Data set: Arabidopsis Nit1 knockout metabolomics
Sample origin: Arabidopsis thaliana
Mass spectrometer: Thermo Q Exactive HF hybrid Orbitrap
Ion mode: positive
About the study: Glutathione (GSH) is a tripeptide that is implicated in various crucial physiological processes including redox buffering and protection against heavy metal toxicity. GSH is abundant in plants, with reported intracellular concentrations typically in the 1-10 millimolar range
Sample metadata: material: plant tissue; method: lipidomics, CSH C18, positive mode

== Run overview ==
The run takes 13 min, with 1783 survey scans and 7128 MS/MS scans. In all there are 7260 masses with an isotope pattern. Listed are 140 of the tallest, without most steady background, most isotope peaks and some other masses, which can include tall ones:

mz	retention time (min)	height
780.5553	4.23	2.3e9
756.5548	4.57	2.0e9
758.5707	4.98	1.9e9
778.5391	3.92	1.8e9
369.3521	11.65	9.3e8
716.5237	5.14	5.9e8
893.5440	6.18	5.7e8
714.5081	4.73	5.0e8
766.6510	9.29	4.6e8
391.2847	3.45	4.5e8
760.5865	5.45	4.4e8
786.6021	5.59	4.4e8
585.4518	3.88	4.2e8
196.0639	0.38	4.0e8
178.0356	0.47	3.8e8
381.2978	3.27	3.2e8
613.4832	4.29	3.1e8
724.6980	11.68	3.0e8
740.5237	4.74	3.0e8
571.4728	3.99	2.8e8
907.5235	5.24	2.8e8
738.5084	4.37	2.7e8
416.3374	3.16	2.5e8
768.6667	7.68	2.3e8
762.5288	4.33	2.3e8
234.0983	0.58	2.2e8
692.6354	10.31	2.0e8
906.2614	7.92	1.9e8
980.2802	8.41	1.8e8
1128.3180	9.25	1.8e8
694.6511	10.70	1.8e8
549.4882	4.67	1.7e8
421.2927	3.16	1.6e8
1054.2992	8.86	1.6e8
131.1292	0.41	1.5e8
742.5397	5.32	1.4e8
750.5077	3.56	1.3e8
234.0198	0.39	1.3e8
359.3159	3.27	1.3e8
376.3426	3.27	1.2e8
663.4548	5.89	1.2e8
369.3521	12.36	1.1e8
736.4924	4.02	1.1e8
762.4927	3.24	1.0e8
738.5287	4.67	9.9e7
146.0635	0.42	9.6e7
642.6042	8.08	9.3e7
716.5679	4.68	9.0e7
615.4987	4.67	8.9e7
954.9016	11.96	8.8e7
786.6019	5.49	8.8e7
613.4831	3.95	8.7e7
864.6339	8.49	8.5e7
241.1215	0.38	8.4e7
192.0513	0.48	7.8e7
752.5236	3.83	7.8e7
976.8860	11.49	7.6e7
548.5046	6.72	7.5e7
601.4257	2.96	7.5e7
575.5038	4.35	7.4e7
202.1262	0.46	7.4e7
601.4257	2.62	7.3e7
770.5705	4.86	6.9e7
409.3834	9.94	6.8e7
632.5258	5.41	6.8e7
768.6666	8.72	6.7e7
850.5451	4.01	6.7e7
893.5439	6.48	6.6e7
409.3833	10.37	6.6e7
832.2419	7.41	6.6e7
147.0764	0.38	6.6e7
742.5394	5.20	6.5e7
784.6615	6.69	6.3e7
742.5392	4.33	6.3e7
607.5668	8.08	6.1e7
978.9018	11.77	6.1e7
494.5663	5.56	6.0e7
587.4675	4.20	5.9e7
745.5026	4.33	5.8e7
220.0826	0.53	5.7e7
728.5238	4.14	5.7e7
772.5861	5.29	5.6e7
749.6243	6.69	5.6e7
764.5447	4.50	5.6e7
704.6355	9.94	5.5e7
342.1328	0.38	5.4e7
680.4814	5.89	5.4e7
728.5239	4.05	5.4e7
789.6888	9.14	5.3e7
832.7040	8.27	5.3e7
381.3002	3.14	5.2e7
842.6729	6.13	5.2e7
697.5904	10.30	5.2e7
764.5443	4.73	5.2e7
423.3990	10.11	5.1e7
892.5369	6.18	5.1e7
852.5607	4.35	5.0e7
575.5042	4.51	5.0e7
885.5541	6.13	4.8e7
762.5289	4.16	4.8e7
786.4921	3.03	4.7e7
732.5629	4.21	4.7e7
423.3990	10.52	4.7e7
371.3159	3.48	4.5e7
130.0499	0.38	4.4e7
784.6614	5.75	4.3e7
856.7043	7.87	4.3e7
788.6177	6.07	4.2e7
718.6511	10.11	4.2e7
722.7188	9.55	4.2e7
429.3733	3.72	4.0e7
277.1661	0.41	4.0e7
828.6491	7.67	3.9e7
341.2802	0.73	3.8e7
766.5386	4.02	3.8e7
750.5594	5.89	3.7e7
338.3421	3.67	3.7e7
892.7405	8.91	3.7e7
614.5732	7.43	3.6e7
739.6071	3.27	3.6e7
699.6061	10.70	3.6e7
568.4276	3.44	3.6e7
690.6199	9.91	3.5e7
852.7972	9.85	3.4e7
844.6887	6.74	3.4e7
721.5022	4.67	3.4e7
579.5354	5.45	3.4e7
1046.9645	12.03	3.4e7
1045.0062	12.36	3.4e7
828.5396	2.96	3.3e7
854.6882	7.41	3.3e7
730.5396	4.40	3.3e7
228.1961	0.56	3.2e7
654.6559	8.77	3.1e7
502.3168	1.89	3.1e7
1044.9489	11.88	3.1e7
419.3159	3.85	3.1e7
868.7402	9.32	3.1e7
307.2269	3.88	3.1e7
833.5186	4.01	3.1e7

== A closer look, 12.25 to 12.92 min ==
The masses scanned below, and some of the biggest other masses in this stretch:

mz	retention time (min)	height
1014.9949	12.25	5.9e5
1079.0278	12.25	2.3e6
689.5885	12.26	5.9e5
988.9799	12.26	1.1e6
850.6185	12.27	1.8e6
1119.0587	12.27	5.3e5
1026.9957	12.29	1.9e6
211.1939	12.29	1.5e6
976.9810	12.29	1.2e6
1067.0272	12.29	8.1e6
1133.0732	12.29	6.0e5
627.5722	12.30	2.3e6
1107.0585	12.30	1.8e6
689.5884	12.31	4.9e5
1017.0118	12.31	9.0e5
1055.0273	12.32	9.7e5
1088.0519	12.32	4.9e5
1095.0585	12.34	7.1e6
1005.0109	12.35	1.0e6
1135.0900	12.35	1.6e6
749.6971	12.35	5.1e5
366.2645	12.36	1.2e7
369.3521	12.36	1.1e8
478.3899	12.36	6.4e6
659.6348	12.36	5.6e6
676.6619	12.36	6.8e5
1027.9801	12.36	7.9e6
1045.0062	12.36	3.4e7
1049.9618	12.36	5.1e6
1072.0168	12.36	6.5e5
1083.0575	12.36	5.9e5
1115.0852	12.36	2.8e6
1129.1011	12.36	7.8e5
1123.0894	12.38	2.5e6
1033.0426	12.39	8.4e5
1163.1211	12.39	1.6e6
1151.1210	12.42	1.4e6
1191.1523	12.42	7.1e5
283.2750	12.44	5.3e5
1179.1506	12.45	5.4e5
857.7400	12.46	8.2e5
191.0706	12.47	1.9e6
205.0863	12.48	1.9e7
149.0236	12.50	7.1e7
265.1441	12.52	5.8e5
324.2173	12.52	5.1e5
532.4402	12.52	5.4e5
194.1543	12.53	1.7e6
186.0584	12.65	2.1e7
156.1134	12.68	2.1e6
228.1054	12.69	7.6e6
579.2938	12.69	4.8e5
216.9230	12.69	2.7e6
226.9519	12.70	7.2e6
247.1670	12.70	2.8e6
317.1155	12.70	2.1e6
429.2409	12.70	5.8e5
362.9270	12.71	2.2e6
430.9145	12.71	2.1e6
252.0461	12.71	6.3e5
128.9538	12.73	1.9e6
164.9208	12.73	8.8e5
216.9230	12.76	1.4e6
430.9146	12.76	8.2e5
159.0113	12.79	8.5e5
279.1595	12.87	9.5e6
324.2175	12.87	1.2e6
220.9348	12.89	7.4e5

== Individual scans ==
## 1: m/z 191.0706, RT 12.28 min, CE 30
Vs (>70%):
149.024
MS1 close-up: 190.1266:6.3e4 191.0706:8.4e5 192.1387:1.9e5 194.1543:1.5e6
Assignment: Ion formula C11H11O3+; adduct and structure open. Confidence 0.99.
Candidates for C11H12O4 [M+H-H2O]+, with the chance of each: 2-propoxycarbonylbenzoic acid, CCCOC(=O)c1ccccc1C(=O)O (0.40); none of these (0.60)
Peaks: 149.024 = C8H5O3+ (C3H6 lost)

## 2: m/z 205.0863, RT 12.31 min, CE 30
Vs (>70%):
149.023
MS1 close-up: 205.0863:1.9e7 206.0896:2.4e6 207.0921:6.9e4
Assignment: Ion formula C12H13O3+; adduct and structure open. Confidence 0.95.
Peaks: 149.023 = C8H5O3+ (C4H8 lost)

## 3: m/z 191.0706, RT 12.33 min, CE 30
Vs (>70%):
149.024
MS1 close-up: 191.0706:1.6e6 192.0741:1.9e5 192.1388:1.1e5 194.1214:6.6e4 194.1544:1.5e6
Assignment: Ion formula C11H11O3+; adduct and structure open. Confidence 0.99.
Candidates for C11H12O4 [M+H-H2O]+, with the chance of each: 2-propoxycarbonylbenzoic acid, CCCOC(=O)c1ccccc1C(=O)O (0.40); none of these (0.60)
Peaks: 149.024 = C8H5O3+ (C3H6 lost)

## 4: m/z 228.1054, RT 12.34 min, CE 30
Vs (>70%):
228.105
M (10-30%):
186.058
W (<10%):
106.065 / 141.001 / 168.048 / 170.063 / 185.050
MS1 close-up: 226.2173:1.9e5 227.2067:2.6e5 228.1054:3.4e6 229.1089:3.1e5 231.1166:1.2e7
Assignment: Level 4: C11H17NO2S | [M+H]+.
Peaks: 228.105 = precursor; 186.058 = C8H12NO2S+ (C3H6 lost); 185.050 = C8H11NO2S+•; 170.063 = C8H12NOS+ (C3H6O lost); 168.048 = C8H10NOS+ (C3H8O lost); 106.065 = C7H8N+

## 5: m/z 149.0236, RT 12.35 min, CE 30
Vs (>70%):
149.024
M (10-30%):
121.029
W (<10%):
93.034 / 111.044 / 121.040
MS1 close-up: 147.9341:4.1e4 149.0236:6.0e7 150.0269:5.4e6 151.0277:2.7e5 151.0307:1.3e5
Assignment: Ion formula C8H5O3+; adduct and structure open. Confidence 1.00.
Peaks: 149.024 = precursor; 121.029 = C7H5O2+ (CO lost); 93.034 = C6H5O+ (C2O2 lost)

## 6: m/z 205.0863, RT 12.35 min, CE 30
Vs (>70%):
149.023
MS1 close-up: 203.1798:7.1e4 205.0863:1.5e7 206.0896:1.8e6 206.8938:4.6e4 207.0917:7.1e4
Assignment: Ion formula C12H13O3+; adduct and structure open. Confidence 0.96.
Peaks: 149.023 = C8H5O3+ (C4H8 lost)

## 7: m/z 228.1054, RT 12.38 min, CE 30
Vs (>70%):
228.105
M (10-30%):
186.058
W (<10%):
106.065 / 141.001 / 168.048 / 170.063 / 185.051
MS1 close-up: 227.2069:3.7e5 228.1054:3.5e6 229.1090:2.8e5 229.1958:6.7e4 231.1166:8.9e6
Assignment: Best formula C11H17NO2S as [M+H]+; not identified further.
Peaks: 228.105 = precursor; 186.058 = C8H12NO2S+ (C3H6 lost); 185.051 = C8H11NO2S+•; 170.063 = C8H12NOS+ (C3H6O lost); 168.048 = C8H10NOS+ (C3H8O lost); 106.065 = C7H8N+

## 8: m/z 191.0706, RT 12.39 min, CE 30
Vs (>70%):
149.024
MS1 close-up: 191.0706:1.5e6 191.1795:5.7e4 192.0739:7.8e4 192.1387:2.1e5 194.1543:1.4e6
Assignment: Ion formula C11H11O3+; adduct and structure open. Confidence 0.99.
Candidates for C11H12O4 [M+H-H2O]+, with the chance of each: 2-propoxycarbonylbenzoic acid, CCCOC(=O)c1ccccc1C(=O)O (0.40); none of these (0.60)
Peaks: 149.024 = C8H5O3+ (C3H6 lost)

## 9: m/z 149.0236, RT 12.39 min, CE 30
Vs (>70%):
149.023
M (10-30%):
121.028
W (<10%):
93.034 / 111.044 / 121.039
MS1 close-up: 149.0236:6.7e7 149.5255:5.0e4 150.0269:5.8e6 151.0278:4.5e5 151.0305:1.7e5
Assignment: Ion formula C8H5O3+; adduct and structure open. Confidence 1.00.
Peaks: 149.023 = precursor; 121.028 = C7H5O2+ (CO lost); 93.034 = C6H5O+ (C2O2 lost)

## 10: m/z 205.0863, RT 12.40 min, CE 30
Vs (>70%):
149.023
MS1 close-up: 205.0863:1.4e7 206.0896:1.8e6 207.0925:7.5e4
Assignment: Ion formula C12H13O3+; adduct and structure open. Confidence 0.96.
Peaks: 149.023 = C8H5O3+ (C4H8 lost)

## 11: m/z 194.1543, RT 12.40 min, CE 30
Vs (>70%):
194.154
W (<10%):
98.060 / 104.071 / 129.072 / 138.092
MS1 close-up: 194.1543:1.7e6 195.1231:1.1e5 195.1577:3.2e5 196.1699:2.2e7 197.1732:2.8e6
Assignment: Ion formula C12H20NO+; adduct and structure open. Confidence 0.98.
Peaks: 194.154 = precursor; 138.092 = C8H12NO+ (C4H8 lost); 98.060 = C5H8NO+ (C7H12 lost)

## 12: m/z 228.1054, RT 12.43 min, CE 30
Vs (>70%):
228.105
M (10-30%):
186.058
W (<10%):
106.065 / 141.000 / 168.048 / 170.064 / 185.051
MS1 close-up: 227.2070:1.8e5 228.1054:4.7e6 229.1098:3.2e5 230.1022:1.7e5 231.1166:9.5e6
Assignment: C11H18NO2S+ fits the precursor's mass; [M+H]+ of C11H17NO2S. Structure not assigned.
Peaks: 228.105 = precursor; 186.058 = C8H12NO2S+ (C3H6 lost); 185.051 = C8H11NO2S+•; 170.064 = C8H12NOS+ (C3H6O lost); 168.048 = C8H10NOS+ (C3H8O lost); 106.065 = C7H8N+

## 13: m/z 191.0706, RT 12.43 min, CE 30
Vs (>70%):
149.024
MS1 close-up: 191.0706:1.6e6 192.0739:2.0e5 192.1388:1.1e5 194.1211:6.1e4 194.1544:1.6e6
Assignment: Ion formula C11H11O3+; adduct and structure open. Confidence 0.95.
Candidates for C11H12O4 [M+H-H2O]+, with the chance of each: 2-propoxycarbonylbenzoic acid, CCCOC(=O)c1ccccc1C(=O)O (0.30); none of these (0.70)
Peaks: 149.024 = C8H5O3+ (C3H6 lost)

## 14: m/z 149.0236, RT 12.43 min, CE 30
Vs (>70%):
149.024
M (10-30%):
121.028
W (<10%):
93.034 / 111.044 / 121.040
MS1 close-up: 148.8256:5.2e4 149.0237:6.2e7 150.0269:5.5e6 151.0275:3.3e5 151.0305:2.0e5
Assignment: Ion formula C8H5O3+; adduct and structure open. Confidence 1.00.
Peaks: 149.024 = precursor; 121.028 = C7H5O2+ (CO lost); 93.034 = C6H5O+ (C2O2 lost)

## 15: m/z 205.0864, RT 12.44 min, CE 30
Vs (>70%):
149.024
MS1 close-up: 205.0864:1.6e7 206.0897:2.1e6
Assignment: Ion formula C12H13O3+; adduct and structure open. Confidence 0.95.
Peaks: 149.024 = C8H5O3+ (C4H8 lost)

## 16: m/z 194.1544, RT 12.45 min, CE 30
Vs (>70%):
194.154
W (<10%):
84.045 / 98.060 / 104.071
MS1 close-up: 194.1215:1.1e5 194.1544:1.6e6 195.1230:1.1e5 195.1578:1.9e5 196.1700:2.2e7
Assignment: Ion formula C12H20NO+; adduct and structure open. Confidence 0.95.
Peaks: 194.154 = precursor; 98.060 = C5H8NO+ (C7H12 lost); 84.045 = C4H6NO+

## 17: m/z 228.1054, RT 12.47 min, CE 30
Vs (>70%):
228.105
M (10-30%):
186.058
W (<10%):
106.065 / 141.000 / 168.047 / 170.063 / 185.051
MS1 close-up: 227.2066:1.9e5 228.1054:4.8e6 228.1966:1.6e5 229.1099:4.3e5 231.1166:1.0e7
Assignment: Best formula C11H17NO2S as [M+H]+; not identified further.
Peaks: 228.105 = precursor; 186.058 = C8H12NO2S+ (C3H6 lost); 185.051 = C8H11NO2S+•; 170.063 = C8H12NOS+ (C3H6O lost); 168.047 = C8H10NOS+ (C3H8O lost); 106.065 = C7H8N+

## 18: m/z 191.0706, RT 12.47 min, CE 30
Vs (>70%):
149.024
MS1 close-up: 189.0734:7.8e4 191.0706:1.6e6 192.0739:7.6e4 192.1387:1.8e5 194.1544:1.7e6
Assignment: Ion formula C11H11O3+; adduct and structure open. Confidence 0.99.
Candidates for C11H12O4 [M+H-H2O]+, with the chance of each: 2-propoxycarbonylbenzoic acid, CCCOC(=O)c1ccccc1C(=O)O (0.40); none of these (0.60)
Peaks: 149.024 = C8H5O3+ (C3H6 lost)

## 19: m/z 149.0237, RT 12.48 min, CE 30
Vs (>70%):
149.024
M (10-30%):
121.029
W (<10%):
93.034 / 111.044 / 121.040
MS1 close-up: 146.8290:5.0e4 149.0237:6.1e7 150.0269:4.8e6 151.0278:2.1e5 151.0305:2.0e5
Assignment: Ion formula C8H5O3+; adduct and structure open. Confidence 1.00.
Peaks: 149.024 = precursor; 121.029 = C7H5O2+ (CO lost); 93.034 = C6H5O+ (C2O2 lost)

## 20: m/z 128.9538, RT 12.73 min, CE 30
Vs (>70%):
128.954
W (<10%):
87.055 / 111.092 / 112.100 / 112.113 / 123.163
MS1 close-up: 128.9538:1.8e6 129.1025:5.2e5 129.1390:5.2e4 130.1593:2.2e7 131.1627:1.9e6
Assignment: No formula scored well. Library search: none.

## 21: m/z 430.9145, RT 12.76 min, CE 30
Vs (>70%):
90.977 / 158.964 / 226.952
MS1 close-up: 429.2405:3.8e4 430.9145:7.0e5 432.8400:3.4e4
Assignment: Reads as salt cluster ion. Confidence 0.84.

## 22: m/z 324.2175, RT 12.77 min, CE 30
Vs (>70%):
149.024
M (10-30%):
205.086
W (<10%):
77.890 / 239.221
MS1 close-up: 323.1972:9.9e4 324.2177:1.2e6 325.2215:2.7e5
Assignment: Likely Dipentyl phthalate, CCCCCOC(=O)c1ccccc1C(=O)OCCCCC or a close isomer (C18H26O4, [M+NH4]+). Confidence 0.78. Likely class: Benzene and substituted derivatives. A better scan would help confirm this.
Peaks: 149.024 = C8H5O3+

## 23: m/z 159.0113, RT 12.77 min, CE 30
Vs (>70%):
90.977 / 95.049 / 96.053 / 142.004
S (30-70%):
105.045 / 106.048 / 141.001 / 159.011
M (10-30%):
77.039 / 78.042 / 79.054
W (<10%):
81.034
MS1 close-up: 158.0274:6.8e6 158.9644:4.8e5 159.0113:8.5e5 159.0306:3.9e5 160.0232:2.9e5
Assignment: Ion formula C6H7O3S+; adduct and structure open. Much of the strong signal is not assigned to this ion. The spectrum may be mixed.

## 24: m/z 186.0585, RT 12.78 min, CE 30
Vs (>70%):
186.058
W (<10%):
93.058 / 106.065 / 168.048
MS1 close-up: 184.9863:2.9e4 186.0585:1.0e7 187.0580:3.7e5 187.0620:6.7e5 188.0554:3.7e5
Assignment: Tentative composition C8H12NO2S+. The call may need more than this one scan. Confidence 0.84.
Peaks: 186.058 = precursor; 168.048 = C8H10NOS+ (H2O lost); 106.065 = C7H8N+ (CH4O2S lost); 93.058 = C6H7N+•

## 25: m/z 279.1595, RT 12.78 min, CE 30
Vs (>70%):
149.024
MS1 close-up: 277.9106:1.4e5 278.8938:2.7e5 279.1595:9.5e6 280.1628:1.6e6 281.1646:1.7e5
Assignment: [M+H]+ of C16H22O4; a weak lead is Dibutyl phthalate, CCCCOC(=O)c1ccccc1C(=O)OCCCC or something close to it. Confidence 0.61. Likely class: Benzene and substituted derivatives.
Candidates for C16H22O4 [M+H]+, with the chance of each: Dibutyl phthalate, CCCCOC(=O)c1ccccc1C(=O)OCCCC (0.41); Diisobutyl phthalate, CC(C)COC(=O)c1ccccc1C(=O)OCC(C)C (0.05); Octyl hydrogen phthalate, CCCCCCCCOC(=O)c1ccccc1C(=O)O (0.05); none of these (0.49)
Peaks: 149.024 = C8H5O3+

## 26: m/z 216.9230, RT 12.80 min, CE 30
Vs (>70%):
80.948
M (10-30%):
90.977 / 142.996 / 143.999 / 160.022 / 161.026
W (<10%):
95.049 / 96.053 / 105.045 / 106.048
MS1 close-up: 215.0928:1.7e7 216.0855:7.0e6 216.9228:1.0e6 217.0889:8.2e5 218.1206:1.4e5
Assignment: Reads as salt cluster ion (C2O2ClF3Na3+). Confidence 0.97. The spectrum may be mixed.

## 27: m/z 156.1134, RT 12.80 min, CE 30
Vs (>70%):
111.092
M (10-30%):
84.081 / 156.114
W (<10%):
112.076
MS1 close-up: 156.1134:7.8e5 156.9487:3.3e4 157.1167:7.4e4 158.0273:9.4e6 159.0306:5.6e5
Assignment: Ion C7H14N3O+, likely [M+H]+ of C7H13N3O; structure open. Confidence 0.71. Likely class: Carboxylic acids and derivatives.
Peaks: 156.114 = precursor; 112.076 = C6H10NO+ (CH4N2 lost); 111.092 = C6H11N2+ (CH3NO lost); 84.081 = C5H10N+ (C2H4N2O lost)

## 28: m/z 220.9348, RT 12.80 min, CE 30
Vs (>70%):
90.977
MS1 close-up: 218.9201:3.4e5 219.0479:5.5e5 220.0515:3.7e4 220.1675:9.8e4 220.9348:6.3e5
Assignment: Reads as inorganic or metal-containing ion. Confidence 0.65.

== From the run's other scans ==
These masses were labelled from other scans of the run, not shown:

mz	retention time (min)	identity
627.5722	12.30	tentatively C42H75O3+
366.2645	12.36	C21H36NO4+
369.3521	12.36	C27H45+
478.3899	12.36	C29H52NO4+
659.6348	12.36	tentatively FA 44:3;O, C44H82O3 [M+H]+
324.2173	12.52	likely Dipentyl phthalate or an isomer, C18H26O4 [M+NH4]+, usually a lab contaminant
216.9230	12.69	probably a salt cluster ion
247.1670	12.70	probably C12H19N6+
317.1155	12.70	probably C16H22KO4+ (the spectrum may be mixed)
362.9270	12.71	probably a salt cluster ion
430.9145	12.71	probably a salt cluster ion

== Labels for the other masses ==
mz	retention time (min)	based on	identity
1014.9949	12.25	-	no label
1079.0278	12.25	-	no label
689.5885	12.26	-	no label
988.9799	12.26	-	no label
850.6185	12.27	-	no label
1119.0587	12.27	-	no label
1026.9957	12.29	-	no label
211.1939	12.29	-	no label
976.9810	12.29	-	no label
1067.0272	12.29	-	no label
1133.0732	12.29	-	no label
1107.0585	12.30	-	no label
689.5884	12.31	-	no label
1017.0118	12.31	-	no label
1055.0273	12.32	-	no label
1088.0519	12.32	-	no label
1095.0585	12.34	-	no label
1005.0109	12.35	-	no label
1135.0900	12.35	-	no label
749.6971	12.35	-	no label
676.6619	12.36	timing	probably [M+NH4]+ of the molecule that gives 659.6348 (tentatively FA 44:3;O)
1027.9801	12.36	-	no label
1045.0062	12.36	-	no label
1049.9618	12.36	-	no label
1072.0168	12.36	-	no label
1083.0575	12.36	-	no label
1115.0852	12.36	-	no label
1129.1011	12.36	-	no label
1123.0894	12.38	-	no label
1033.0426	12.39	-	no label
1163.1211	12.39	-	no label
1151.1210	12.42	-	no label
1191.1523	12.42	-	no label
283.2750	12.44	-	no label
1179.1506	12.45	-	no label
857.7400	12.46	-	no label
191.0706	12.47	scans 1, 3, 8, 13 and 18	C11H11O3+
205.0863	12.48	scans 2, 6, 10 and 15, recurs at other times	C12H13O3+ (perhaps background, or a peak's tail)
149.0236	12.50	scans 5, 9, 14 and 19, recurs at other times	C8H5O3+ (perhaps background, or a peak's tail)
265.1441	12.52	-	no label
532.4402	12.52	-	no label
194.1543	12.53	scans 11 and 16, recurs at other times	C12H20NO+ (perhaps background, or a peak's tail)
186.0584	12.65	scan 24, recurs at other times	tentatively C8H12NO2S+ (perhaps background, or a peak's tail)
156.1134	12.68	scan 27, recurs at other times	probably C7H13N3O [M+H]+ (perhaps background, or a peak's tail)
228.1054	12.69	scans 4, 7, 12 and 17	probably C11H17NO2S [M+H]+
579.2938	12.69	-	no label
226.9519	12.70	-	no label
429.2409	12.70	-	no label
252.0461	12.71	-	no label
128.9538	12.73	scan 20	no label
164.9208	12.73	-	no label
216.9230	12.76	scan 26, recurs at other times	probably a salt cluster ion (perhaps background, or a peak's tail)
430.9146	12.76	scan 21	probably a salt cluster ion
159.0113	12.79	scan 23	probably C6H7O3S+ (the spectrum may be mixed)
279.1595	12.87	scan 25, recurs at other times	tentatively Dibutyl phthalate or an isomer, C16H22O4 [M+H]+, usually a lab contaminant (perhaps background, or a peak's tail)
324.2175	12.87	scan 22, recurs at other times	likely Dipentyl phthalate or an isomer, C18H26O4 [M+NH4]+, usually a lab contaminant (perhaps background, or a peak's tail)
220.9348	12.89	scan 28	probably an inorganic or metal-containing ion

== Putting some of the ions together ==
- At 12.36 min, 2 masses probably come from one molecule, tentatively FA 44:3;O (C44H82O3): 659.6348 [M+H]+ and 676.6619 [M+NH4]+.